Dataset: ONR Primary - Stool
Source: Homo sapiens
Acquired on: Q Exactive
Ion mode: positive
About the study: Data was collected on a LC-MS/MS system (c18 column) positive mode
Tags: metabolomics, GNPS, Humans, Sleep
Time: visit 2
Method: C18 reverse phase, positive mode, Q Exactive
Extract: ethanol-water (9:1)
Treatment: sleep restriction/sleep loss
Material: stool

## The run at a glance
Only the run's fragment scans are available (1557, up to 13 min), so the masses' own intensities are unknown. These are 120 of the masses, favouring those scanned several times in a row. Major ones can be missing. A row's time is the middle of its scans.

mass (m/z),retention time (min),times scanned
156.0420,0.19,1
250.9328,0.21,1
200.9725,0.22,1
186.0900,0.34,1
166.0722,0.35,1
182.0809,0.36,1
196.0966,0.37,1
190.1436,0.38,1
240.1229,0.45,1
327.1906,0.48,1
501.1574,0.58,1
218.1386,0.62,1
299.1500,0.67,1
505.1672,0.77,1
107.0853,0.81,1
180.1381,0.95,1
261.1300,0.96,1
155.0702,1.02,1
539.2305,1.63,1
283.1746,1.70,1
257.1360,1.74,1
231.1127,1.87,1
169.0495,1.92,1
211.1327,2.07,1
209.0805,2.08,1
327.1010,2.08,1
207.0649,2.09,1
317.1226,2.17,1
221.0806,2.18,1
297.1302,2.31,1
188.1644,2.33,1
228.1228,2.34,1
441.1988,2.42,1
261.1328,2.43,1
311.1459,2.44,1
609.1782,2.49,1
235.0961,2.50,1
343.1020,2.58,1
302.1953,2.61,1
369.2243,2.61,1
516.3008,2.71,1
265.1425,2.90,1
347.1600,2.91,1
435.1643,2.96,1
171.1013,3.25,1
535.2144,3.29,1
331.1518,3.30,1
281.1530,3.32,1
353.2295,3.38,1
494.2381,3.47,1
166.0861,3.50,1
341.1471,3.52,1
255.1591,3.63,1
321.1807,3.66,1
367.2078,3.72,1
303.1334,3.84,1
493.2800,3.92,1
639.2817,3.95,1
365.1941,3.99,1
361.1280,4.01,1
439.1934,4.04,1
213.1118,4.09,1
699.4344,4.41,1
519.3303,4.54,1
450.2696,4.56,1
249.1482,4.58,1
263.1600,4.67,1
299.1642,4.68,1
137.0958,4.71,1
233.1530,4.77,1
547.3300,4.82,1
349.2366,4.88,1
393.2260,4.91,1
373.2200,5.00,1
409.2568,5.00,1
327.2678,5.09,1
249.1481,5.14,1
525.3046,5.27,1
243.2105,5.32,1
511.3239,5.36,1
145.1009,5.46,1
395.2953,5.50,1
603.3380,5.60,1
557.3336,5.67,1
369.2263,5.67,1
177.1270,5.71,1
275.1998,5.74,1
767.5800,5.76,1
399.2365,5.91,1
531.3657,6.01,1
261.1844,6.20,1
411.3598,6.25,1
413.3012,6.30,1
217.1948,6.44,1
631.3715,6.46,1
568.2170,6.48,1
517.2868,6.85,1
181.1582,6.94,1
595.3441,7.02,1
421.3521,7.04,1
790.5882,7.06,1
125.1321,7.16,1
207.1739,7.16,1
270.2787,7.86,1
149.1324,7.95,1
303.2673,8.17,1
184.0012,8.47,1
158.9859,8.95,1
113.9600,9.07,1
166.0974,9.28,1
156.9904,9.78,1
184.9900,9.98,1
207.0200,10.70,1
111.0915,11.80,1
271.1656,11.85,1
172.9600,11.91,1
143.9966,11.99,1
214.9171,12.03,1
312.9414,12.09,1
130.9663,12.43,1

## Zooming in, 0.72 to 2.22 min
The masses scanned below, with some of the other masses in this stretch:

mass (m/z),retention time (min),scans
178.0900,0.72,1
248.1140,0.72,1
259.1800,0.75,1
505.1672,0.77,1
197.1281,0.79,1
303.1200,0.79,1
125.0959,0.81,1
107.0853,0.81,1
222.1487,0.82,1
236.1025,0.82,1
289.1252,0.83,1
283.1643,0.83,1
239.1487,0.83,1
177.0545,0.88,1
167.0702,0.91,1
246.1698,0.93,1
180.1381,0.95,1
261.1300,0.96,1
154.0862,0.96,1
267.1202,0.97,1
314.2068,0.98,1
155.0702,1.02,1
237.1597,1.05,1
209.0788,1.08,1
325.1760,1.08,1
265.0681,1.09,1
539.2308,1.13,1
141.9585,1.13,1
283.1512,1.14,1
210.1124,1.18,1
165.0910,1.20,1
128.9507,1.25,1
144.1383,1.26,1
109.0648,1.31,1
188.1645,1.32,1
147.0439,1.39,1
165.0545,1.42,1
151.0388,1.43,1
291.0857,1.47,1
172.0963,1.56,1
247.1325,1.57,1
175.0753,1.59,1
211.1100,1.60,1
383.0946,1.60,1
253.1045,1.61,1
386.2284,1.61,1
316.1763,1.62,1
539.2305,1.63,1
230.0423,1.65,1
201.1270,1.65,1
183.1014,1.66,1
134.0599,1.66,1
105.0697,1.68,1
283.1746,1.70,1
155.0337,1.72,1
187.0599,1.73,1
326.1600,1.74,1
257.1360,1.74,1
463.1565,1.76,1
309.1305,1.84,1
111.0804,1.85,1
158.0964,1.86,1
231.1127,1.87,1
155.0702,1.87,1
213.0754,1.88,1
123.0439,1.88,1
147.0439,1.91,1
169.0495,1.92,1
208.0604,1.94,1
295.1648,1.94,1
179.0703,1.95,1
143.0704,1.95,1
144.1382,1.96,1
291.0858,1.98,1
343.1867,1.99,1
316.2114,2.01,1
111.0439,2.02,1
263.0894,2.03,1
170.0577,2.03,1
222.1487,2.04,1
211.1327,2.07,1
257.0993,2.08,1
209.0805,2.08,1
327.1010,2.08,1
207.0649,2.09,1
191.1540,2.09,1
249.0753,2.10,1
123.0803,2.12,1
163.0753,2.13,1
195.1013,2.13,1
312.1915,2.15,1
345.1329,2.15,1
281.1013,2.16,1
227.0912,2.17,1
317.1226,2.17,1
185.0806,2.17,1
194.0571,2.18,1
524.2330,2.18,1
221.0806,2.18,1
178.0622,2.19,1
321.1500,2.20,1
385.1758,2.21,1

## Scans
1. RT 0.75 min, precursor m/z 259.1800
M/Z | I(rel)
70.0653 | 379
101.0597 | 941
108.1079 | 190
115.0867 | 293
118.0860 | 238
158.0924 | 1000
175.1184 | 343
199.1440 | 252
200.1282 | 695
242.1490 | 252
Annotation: Fragments with one fitting formula: 115.0867 C5H11N2O+, 70.0653 C4H8N+. Often a marker: 70.0653 (proline immonium); isomers are possible. No formula scored well. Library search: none.

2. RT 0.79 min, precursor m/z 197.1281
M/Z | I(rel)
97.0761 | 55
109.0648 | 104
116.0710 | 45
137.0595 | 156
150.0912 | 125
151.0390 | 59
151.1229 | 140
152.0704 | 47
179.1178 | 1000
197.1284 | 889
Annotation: Ion formula C10H17N2O2+; adduct and structure open. Confidence 1.00.
Annotated peaks:
97.0761 C5H9N2+
109.0648 C7H9O+
116.0710 C5H10NO2+
137.0595 C8H9O2+
150.0912 C9H12NO+
151.1229 C9H15N2+
152.0704 C8H10NO2+
179.1178 C10H15N2O+
197.1284 C10H17N2O2+ precursor

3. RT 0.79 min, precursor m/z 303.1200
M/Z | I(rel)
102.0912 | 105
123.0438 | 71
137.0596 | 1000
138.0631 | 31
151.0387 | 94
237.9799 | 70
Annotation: Fragments with one fitting formula: 123.0438 C7H7O2+, 102.0912 C5H12NO+. No formula scored well. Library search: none.

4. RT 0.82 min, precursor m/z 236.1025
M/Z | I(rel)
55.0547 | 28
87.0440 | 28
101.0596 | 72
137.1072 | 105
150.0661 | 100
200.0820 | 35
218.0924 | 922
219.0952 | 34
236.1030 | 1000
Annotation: C11H14N3O3+; most likely C11H13N3O3 as [M+H]+. No structure assigned. Confidence 0.86.
Ranked candidates for C11H13N3O3 [M+H]+:
4-[(2-oxo-1,3-dihydrobenzimidazol-5-yl)amino]butanoic acid, O=C(O)CCCNc1ccc2[nH]c(=O)[nH]c2c1 0.37
not listed 0.63
Annotated peaks:
101.0596 C5H9O2+
137.1072 C8H13N2+
150.0661 C7H8N3O+
218.0924 C11H12N3O2+
236.1030 C11H14N3O3+ precursor

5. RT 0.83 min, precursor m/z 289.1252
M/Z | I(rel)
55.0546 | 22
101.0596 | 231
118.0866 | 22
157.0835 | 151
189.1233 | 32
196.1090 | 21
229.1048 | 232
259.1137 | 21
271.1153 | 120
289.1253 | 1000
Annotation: C11H22NaO7+; most likely C11H22O7 as [M+Na]+. No structure assigned. Confidence 0.71.
Annotated peaks:
55.0546 C4H7+
101.0596 C5H9O2+
157.0835 C6H14NaO3+
229.1048 C9H18NaO5+
271.1153 C11H20NaO6+
289.1253 C11H22NaO7+ precursor

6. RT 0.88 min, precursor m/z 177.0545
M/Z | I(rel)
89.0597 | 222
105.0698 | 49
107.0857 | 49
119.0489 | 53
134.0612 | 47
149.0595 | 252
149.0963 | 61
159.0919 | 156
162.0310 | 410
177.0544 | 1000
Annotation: Ion formula C10H9O3+; adduct and structure open. Confidence 1.00.
Annotated peaks:
105.0698 C8H9+
119.0489 C8H7O+
149.0595 C9H9O2+
162.0310 C9H6O3+•
177.0544 C10H9O3+ precursor

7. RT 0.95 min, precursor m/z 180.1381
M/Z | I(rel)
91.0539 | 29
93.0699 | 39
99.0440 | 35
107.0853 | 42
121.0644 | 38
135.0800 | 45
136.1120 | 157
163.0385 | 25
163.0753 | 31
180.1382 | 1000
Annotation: Ion formula C11H18NO+; adduct and structure open. Confidence 0.98.
Annotated peaks:
91.0539 C7H7+
93.0699 C7H9+
107.0853 C8H11+
121.0644 C8H9O+
135.0800 C9H11O+
136.1120 C9H14N+
180.1382 C11H18NO+ precursor

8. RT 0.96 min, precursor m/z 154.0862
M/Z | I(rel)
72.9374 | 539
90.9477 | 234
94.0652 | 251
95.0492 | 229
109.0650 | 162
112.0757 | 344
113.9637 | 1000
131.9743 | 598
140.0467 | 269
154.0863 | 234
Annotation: Ion formula probably C8H12NO2+. Some main peaks are unassigned, so the spectrum may be mixed.

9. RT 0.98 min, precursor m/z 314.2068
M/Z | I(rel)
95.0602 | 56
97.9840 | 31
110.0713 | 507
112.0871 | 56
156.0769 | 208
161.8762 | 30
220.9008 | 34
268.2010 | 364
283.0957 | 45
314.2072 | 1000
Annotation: Ion formula C15H28N3O4+; adduct and structure open. Confidence 0.99.
Annotated peaks:
95.0602 C5H7N2+
110.0713 C5H8N3+
112.0871 C5H10N3+
156.0769 C6H10N3O2+
268.2010 C14H26N3O2+
314.2072 C15H28N3O4+ precursor

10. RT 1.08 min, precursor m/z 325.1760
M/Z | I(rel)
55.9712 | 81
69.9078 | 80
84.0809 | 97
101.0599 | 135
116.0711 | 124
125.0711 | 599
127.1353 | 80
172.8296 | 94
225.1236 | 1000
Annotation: Fragments with one fitting formula: 125.0711 C6H9N2O+, 116.0711 C5H10NO2+, 101.0599 C5H9O2+, 84.0809 C5H10N+. Candidate ion formulas, none certain: C16H25N2O5+, score 0.19. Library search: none.

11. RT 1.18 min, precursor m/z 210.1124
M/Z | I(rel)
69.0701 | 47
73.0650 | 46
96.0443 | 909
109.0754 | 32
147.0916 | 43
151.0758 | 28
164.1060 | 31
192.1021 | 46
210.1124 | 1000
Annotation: Ion formula probably C11H16NO3+. Confidence 0.58.
Ranked candidates for C11H15NO3 [M+H]+:
6-(4-oxo-1-pyridinyl)hexanoic acid, O=C(O)CCCCCn1ccc(=O)cc1 0.11
6-pyridin-3-yloxyhexanoic acid, O=C(O)CCCCCOc1cccnc1 0.05
not listed 0.84
Annotated peaks:
69.0701 C5H9+
73.0650 C4H9O+
96.0443 C5H6NO+
192.1021 C11H14NO2+
210.1124 C11H16NO3+ precursor

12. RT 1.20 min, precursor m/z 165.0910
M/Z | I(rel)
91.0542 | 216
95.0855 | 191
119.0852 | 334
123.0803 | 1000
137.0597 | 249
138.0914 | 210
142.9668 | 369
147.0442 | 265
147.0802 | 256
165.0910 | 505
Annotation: Ion formula C10H13O2+; adduct and structure open. Confidence 1.00.
Annotated peaks:
91.0542 C7H7+
95.0855 C7H11+
119.0852 C9H11+
123.0803 C8H11O+
137.0597 C8H9O2+
147.0802 C10H11O+
165.0910 C10H13O2+ precursor

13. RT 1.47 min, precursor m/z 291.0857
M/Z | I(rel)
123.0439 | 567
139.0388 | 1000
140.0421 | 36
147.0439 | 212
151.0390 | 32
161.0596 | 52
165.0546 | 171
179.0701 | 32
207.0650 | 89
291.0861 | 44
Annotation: Neutral formula C15H14O6 ([M+H]+); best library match epicatechin, SMILES Oc1cc(O)c2c(c1)OC(c1ccc(O)c(O)c1)C(O)C2. The isomer 3`,4,4`,5,7-Pentahydroxyflavan (Oc1cc(O)c2c(c1)OC(c1ccc(O)c(O)c1)CC2O) fits about as well.
Annotated peaks:
123.0439 C7H7O2+
139.0388 C7H7O3+
147.0439 C9H7O2+
151.0390 C8H7O3+
161.0596 C10H9O2+
165.0546 C9H9O3+
179.0701 C10H11O3+
207.0650 C11H11O4+
291.0861 C15H15O6+ precursor

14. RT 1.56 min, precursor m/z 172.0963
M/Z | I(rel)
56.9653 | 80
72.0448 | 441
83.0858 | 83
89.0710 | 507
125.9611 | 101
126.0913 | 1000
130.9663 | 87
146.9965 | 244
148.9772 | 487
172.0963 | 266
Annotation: C8H14NO3+; most likely C8H13NO3 as [M+H]+. No structure assigned. Confidence 0.93.
Ranked candidates for C8H13NO3 [M+H]+:
Levetiracetam acid, CCC(C(=O)O)N1CCCC1=O 0.13
not listed 0.87
Annotated peaks:
72.0448 C3H6NO+
83.0858 C6H11+
126.0913 C7H12NO+
172.0963 C8H14NO3+ precursor

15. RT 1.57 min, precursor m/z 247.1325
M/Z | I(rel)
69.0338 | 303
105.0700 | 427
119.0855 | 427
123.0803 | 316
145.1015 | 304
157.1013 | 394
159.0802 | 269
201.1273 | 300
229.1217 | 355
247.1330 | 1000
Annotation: Ion formula C15H19O3+; adduct and structure open. Confidence 1.00.
Annotated peaks:
69.0338 C4H5O+
105.0700 C8H9+
119.0855 C9H11+
123.0803 C8H11O+
145.1015 C11H13+
157.1013 C12H13+
159.0802 C11H11O+
201.1273 C14H17O+
229.1217 C15H17O2+
247.1330 C15H19O3+ precursor

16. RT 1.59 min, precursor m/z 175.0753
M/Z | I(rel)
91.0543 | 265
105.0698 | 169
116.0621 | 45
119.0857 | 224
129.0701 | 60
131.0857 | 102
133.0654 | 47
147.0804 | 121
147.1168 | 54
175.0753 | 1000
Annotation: Ion formula C11H11O2+; adduct and structure open. Confidence 1.00. Likely class: Coumarins and derivatives.
Annotated peaks:
91.0543 C7H7+
105.0698 C8H9+
116.0621 C9H8+•
119.0857 C9H11+
129.0701 C10H9+
131.0857 C10H11+
133.0654 C9H9O+
147.0804 C10H11O+
175.0753 C11H11O2+ precursor

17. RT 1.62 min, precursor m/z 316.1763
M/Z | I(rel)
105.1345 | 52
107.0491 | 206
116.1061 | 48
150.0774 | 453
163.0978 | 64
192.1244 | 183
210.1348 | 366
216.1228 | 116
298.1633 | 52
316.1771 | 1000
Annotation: Formula C16H21N5O2 ([M+H]+), rings plus double bonds: 9. No structure assigned.
Annotated peaks:
107.0491 C7H7O+
116.1061 C6H14NO+
150.0774 C6H8N5+
163.0978 C8H11N4+
192.1244 C9H14N5+
210.1348 C9H16N5O+
316.1771 C16H22N5O2+ precursor

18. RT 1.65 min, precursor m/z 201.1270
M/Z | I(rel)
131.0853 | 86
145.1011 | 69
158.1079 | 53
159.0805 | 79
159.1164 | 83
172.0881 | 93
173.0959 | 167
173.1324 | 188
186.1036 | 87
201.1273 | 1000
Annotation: Ion formula C14H17O+; adduct and structure open. Confidence 1.00.
Annotated peaks:
131.0853 C10H11+
145.1011 C11H13+
159.0805 C11H11O+
159.1164 C12H15+
172.0881 C12H12O+•
173.0959 C12H13O+
173.1324 C13H17+
186.1036 C13H14O+•
201.1273 C14H17O+ precursor

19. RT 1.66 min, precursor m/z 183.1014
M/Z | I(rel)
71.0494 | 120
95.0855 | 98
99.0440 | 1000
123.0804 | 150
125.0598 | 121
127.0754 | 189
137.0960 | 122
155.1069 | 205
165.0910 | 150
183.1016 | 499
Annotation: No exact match. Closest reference: 4-Hydroxy-6-methyl-2-pyrone, Cc1cc(O)cc(=O)o1 ([M+H]+ 127.0390), shifted by +56.0626 (+C4H8). Formula C10H14O3, [M+H]+. The scaffold is a hypothesis.
Annotated peaks:
71.0494 C4H7O+
99.0440 C5H7O2+
123.0804 C8H11O+
125.0598 C7H9O2+
137.0960 C9H13O+
155.1069 C9H15O2+
165.0910 C10H13O2+
183.1016 C10H15O3+ precursor

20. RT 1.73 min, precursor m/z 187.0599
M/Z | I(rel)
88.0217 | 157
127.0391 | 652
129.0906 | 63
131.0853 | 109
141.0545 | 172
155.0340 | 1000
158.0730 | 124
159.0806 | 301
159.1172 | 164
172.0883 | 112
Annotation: C8H11O5+; most likely C8H10O5 as [M+H]+. No structure assigned. Confidence 0.97.
Ranked candidates for C8H10O5 [M+H]+:
dimethyl (2Z,4E)-2-hydroxyhexa-2,4-dienedioate, COC(=O)C=CC=C(O)C(=O)OC 0.05
4R-Talactone B, COC(=O)CC1=C(O)C(=O)OC1C 0.05
not listed 0.90
Annotated peaks:
127.0391 C6H7O3+
141.0545 C7H9O3+
155.0340 C7H7O4+

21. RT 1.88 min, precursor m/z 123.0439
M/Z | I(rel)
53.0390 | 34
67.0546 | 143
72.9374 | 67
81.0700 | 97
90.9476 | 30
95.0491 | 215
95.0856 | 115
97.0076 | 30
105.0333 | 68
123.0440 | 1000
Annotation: Ion formula C7H7O2+; adduct and structure open. May be an in-source fragment. Confidence 0.92.
Annotated peaks:
53.0390 C4H5+
67.0546 C5H7+
95.0491 C6H7O+
105.0333 C7H5O+
123.0440 C7H7O2+ precursor

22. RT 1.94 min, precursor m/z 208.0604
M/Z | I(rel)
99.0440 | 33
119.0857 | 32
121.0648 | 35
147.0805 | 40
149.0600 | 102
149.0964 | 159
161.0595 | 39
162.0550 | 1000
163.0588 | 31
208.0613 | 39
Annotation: C10H10NO4+; most likely C10H9NO4 as [M+H]+. No structure assigned. Confidence 0.74.
Annotated peaks:
149.0600 C9H9O2+
162.0550 C9H8NO2+
208.0613 C10H10NO4+ precursor

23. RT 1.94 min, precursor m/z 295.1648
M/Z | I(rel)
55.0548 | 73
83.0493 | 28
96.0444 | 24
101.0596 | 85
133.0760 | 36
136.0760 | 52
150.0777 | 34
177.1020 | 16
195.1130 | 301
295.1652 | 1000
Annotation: Ion formula C15H23N2O4+; adduct and structure open. Confidence 1.00.
Annotated peaks:
55.0548 C4H7+
83.0493 C5H7O+
96.0444 C5H6NO+
101.0596 C5H9O2+
133.0760 C8H9N2+
136.0760 C8H10NO+
150.0777 C8H10N2O+•
177.1020 C10H13N2O+
195.1130 C10H15N2O2+
295.1652 C15H23N2O4+ precursor

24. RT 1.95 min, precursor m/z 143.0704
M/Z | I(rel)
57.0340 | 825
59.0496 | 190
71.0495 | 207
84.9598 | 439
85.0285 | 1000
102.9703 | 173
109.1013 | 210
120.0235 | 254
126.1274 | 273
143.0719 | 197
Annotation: Ion formula C7H11O3+; adduct and structure open. Confidence 1.00.
Annotated peaks:
57.0340 C3H5O+
59.0496 C3H7O+
71.0495 C4H7O+
85.0285 C4H5O2+

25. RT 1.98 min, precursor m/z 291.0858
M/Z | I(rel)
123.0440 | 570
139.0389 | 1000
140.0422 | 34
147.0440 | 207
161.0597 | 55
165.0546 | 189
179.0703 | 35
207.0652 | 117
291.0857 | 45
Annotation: C15H14O6, seen as [M+H]+. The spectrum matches epicatechin, Oc1cc(O)c2c(c1)OC(c1ccc(O)c(O)c1)C(O)C2 (MSI level 2). Alternative with the same formula: 3`,4,4`,5,7-Pentahydroxyflavan (Oc1cc(O)c2c(c1)OC(c1ccc(O)c(O)c1)CC2O).
Annotated peaks:
123.0440 C7H7O2+
139.0389 C7H7O3+
147.0440 C9H7O2+
161.0597 C10H9O2+
165.0546 C9H9O3+
179.0703 C10H11O3+
207.0652 C11H11O4+
291.0857 C15H15O6+ precursor

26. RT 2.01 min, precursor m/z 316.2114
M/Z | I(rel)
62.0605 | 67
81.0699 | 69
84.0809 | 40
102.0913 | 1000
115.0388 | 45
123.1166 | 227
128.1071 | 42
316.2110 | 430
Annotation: C16H30NO5+; most likely C16H29NO5 as [M+H]+. No structure assigned. Confidence 0.91. Likely class: Fatty Acyls.
Ranked candidates for C16H29NO5 [M+H]+:
COC(=O)CCC(=O)OCCN1C(C)(C)CC(O)CC1(C)C 0.11
CC1(C)CC(OC(=O)CCCC(=O)O)CC(C)(C)N1CCO (in silico) 0.03
COC(=O)CCC(=O)OC1CC(C)(C)N(CCO)C(C)(C)C1 (in silico) 0.03
not listed 0.83
Annotated peaks:
62.0605 C2H8NO+
81.0699 C6H9+
102.0913 C5H12NO+
115.0388 C5H7O3+
123.1166 C9H15+
128.1071 C7H14NO+
316.2110 C16H30NO5+ precursor

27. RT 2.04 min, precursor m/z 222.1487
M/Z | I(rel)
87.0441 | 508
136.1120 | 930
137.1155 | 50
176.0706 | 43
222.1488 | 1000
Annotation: Ion formula C13H20NO2+; adduct and structure open. Confidence 1.00.
Annotated peaks:
87.0441 C4H7O2+
136.1120 C9H14N+
222.1488 C13H20NO2+ precursor

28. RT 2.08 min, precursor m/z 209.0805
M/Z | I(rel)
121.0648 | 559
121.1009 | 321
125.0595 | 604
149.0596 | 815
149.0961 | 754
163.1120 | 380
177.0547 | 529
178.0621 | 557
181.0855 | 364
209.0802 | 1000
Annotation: Ion formula C11H13O4+; adduct and structure open. Confidence 1.00.
Annotated peaks:
121.0648 C8H9O+
121.1009 C9H13+
125.0595 C7H9O2+
149.0596 C9H9O2+
177.0547 C10H9O3+
178.0621 C10H10O3+•
181.0855 C10H13O3+
209.0802 C11H13O4+ precursor

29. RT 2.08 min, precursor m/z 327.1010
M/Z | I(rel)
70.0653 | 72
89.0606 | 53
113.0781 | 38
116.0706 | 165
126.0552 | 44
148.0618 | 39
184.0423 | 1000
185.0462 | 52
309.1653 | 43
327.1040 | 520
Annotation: Fragments with one fitting formula: 116.0706 C5H10NO2+, 70.0653 C4H8N+. No formula scored well. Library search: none.

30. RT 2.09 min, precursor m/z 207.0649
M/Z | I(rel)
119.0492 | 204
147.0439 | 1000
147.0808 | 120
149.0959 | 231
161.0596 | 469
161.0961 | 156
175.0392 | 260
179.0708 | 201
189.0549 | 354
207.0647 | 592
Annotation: Ion formula C11H11O4+; adduct and structure open. Confidence 1.00.
Annotated peaks:
119.0492 C8H7O+
147.0439 C9H7O2+
161.0596 C10H9O2+
175.0392 C10H7O3+
179.0708 C10H11O3+
189.0549 C11H9O3+
207.0647 C11H11O4+ precursor

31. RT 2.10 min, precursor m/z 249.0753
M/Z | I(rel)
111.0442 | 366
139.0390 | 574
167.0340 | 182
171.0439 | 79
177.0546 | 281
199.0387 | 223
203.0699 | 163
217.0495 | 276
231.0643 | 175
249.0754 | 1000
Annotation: C13H13O5+; most likely C13H12O5 as [M+H]+. No structure assigned. Confidence 0.84.
Annotated peaks:
111.0442 C6H7O2+
139.0390 C7H7O3+
167.0340 C8H7O4+
171.0439 C11H7O2+
177.0546 C10H9O3+
199.0387 C12H7O3+
203.0699 C12H11O3+
217.0495 C12H9O4+
231.0643 C13H11O4+
249.0754 C13H13O5+ precursor

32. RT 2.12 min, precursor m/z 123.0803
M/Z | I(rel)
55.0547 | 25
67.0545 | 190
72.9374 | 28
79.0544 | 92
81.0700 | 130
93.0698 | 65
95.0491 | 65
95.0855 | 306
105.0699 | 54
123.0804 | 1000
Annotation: Ion formula C8H11O+; adduct and structure open. Confidence 1.00.
Annotated peaks:
55.0547 C4H7+
67.0545 C5H7+
79.0544 C6H7+
81.0700 C6H9+
93.0698 C7H9+
95.0491 C6H7O+
95.0855 C7H11+
105.0699 C8H9+
123.0804 C8H11O+ precursor

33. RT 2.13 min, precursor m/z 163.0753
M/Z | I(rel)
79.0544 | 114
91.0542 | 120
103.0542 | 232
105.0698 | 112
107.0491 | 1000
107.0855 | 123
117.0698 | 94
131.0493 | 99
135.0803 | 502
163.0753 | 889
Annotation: Ion formula C10H11O2+; adduct and structure open. May be an in-source fragment. Confidence 1.00.
Annotated peaks:
79.0544 C6H7+
91.0542 C7H7+
103.0542 C8H7+
105.0698 C8H9+
107.0491 C7H7O+
107.0855 C8H11+
117.0698 C9H9+
131.0493 C9H7O+
135.0803 C9H11O+
163.0753 C10H11O2+ precursor

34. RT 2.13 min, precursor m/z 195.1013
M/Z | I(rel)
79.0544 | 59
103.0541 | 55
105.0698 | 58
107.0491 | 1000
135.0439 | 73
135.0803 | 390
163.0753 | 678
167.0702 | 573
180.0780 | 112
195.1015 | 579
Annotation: C11H15O3+; most likely C11H14O3 as [M+H]+. No structure assigned. Confidence 0.71.
Ranked candidates for C11H14O3 [M+H]+:
2,6-Dimethoxy-4-(1-propenyl)phenol, CC=Cc1cc(OC)c(O)c(OC)c1 0.46
COc1cc2c(c(OC)c1O)CCC2 0.07
2,4-dimethoxy-6-[(E)-prop-1-enyl]phenol, CC=Cc1cc(OC)cc(OC)c1O 0.03
not listed 0.44
Annotated peaks:
79.0544 C6H7+
103.0541 C8H7+
105.0698 C8H9+
107.0491 C7H7O+
135.0439 C8H7O2+
135.0803 C9H11O+
163.0753 C10H11O2+
167.0702 C9H11O3+
180.0780 C10H12O3+•
195.1015 C11H15O3+ precursor

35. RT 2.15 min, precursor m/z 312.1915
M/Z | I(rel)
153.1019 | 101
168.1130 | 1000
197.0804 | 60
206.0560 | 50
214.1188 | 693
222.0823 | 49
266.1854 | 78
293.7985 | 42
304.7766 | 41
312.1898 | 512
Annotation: C15H26N3O4+; most likely C15H25N3O4 as [M+H]+. No structure assigned. Confidence 0.94. Likely class: Carboxylic acids and derivatives.
Annotated peaks:
153.1019 C8H13N2O+
168.1130 C8H14N3O+
197.0804 C10H13O4+
214.1188 C9H16N3O3+
266.1854 C14H24N3O2+
312.1898 C15H26N3O4+ precursor

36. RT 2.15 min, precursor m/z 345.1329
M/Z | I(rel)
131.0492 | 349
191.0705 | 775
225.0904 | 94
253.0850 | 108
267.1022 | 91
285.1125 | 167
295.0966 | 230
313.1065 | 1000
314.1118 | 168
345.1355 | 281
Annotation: Ion formula C19H21O6+; adduct and structure open. Confidence 0.99.
Annotated peaks:
131.0492 C9H7O+
191.0705 C11H11O3+
225.0904 C15H13O2+
253.0850 C16H13O3+
267.1022 C17H15O3+
285.1125 C17H17O4+
295.0966 C18H15O4+
313.1065 C18H17O5+
345.1355 C19H21O6+ precursor

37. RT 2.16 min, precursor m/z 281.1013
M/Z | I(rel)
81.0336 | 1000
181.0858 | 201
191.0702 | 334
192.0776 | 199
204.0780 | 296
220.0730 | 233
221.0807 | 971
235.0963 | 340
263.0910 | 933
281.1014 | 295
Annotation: Ion formula C14H17O6+; adduct and structure open. Confidence 0.99.
Annotated peaks:
81.0336 C5H5O+
181.0858 C10H13O3+
191.0702 C11H11O3+
192.0776 C11H12O3+•
204.0780 C12H12O3+•
220.0730 C12H12O4+•
221.0807 C12H13O4+
235.0963 C13H15O4+
263.0910 C14H15O5+
281.1014 C14H17O6+ precursor

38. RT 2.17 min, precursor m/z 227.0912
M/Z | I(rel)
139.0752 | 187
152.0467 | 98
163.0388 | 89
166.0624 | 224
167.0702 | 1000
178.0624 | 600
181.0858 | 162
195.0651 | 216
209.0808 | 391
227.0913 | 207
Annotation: Ion formula C11H15O5+; adduct and structure open. Confidence 1.00.
Annotated peaks:
139.0752 C8H11O2+
163.0388 C9H7O3+
166.0624 C9H10O3+•
167.0702 C9H11O3+
178.0624 C10H10O3+•
181.0858 C10H13O3+
195.0651 C10H11O4+
209.0808 C11H13O4+
227.0913 C11H15O5+ precursor

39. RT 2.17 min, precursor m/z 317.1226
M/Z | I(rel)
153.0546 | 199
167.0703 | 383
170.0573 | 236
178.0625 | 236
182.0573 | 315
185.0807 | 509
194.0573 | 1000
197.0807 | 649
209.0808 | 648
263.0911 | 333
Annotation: C14H21O8+; most likely C14H20O8 as [M+H]+. No structure assigned. Confidence 0.97.
Annotated peaks:
153.0546 C8H9O3+
167.0703 C9H11O3+
170.0573 C8H10O4+•
178.0625 C10H10O3+•
182.0573 C9H10O4+•
185.0807 C9H13O4+
194.0573 C10H10O4+•
197.0807 C10H13O4+
209.0808 C11H13O4+
263.0911 C14H15O5+

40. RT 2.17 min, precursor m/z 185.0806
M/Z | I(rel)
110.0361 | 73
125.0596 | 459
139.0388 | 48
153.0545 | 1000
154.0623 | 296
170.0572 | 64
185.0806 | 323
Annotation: 3,4,5-Trimethoxyphenol, C9H12O4, [M+H]+, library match (level 2). SMILES COc1cc(O)cc(OC)c1OC. Compound class: Benzenoids / Phenols.
Annotated peaks:
125.0596 C7H9O2+
139.0388 C7H7O3+
153.0545 C8H9O3+
154.0623 C8H10O3+•
185.0806 C9H13O4+ precursor

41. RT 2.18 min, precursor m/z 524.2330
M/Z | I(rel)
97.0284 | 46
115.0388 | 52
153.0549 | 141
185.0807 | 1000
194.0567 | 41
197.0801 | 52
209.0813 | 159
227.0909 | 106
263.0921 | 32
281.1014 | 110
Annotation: C22H38NO13+; most likely C22H34O13 as [M+NH4]+. No structure assigned. Confidence 0.99.
Annotated peaks:
97.0284 C5H5O2+
115.0388 C5H7O3+
153.0549 C8H9O3+
185.0807 C9H13O4+
197.0801 C10H13O4+
209.0813 C11H13O4+
227.0909 C11H15O5+
281.1014 C14H17O6+

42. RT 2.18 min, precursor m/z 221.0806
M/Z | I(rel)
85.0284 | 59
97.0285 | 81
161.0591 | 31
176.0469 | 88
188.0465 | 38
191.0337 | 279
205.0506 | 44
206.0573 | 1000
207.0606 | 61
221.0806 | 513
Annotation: Ion formula C12H13O4+; adduct and structure open. Confidence 1.00.
Annotated peaks:
85.0284 C4H5O2+
97.0285 C5H5O2+
191.0337 C10H7O4+
206.0573 C11H10O4+•
221.0806 C12H13O4+ precursor

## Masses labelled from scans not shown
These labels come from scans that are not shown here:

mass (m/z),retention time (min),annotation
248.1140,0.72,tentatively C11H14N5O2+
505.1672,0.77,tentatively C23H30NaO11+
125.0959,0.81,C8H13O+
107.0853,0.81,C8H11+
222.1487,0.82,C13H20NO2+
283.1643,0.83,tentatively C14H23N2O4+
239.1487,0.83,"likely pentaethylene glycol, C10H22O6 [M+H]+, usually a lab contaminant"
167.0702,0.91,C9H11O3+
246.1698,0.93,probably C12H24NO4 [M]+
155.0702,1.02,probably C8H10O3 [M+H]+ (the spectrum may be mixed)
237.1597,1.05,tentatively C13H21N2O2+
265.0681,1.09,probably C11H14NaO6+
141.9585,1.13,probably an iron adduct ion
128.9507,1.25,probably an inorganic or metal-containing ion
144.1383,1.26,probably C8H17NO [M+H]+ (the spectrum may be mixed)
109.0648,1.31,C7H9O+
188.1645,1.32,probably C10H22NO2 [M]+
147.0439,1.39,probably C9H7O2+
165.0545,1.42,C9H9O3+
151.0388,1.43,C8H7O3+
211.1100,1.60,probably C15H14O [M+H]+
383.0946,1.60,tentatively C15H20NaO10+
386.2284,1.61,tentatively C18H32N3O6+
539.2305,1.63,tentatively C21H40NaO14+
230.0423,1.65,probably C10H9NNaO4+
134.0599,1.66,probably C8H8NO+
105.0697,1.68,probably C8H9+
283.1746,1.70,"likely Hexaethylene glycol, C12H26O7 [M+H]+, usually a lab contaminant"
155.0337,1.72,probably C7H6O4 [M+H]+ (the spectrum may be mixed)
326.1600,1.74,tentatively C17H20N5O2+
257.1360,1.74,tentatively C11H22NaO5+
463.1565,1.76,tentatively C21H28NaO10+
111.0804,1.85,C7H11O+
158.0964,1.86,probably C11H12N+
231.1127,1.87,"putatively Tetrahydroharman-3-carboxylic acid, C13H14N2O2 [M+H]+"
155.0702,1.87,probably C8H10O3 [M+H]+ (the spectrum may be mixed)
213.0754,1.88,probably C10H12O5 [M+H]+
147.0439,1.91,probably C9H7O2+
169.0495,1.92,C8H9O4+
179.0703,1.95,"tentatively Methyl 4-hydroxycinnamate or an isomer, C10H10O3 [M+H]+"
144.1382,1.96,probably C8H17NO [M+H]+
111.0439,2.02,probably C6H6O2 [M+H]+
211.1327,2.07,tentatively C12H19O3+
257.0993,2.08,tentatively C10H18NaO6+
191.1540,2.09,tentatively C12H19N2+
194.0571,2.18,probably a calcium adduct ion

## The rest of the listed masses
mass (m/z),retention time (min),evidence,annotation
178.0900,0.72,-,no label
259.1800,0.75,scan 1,no label
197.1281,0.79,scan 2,C10H17N2O2+
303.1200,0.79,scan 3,no label
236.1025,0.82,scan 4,probably C11H13N3O3 [M+H]+
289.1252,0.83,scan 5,probably C11H22O7 [M+Na]+
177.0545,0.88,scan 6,C10H9O3+
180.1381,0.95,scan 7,C11H18NO+
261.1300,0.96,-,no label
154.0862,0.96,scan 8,tentatively C8H12NO2+ (the spectrum may be mixed)
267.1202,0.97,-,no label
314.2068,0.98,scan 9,C15H28N3O4+
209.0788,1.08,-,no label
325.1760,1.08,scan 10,no label
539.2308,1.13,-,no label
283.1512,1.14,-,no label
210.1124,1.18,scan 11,tentatively C11H16NO3+
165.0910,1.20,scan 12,C10H13O2+
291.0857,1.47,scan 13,"putatively epicatechin or an isomer, C15H14O6 [M+H]+"
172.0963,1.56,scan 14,probably C8H13NO3 [M+H]+
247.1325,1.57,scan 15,C15H19O3+
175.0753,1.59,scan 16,C11H11O2+
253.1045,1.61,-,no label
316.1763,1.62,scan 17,probably C16H21N5O2 [M+H]+
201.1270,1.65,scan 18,C14H17O+
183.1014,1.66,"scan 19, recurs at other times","probably C10H14O3 [M+H]+ (perhaps background, or a peak's tail)"
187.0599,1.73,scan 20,probably C8H10O5 [M+H]+
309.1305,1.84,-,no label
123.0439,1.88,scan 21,C7H7O2+
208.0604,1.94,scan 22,probably C10H9NO4 [M+H]+
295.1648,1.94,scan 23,C15H23N2O4+
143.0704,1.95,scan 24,C7H11O3+
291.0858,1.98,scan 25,"putatively epicatechin or an isomer, C15H14O6 [M+H]+"
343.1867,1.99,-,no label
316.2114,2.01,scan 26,probably C16H29NO5 [M+H]+
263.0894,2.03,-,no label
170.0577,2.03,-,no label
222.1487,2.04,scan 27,C13H20NO2+
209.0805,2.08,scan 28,C11H13O4+
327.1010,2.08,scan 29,no label
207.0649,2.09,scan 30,C11H11O4+
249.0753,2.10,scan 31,probably C13H12O5 [M+H]+
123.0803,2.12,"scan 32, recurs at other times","C8H11O+ (perhaps background, or a peak's tail)"
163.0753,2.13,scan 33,C10H11O2+
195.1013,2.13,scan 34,probably C11H14O3 [M+H]+
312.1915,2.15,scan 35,probably C15H25N3O4 [M+H]+
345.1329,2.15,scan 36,C19H21O6+
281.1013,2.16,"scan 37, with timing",probably [M+H-2H2O]+ of the molecule that gives 317.1226 (C14H20O8)
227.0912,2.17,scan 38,C11H15O5+
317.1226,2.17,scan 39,probably C14H20O8 [M+H]+
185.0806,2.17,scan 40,"putatively 3,4,5-Trimethoxyphenol, C9H12O4 [M+H]+"
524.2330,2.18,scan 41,probably C22H34O13 [M+NH4]+
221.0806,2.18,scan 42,C12H13O4+
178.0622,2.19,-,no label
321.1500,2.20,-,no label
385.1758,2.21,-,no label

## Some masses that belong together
- At 2.17 min, 2 masses probably come from one molecule, C14H20O8: 317.1226 [M+H]+ and 281.1013 [M+H-2H2O]+.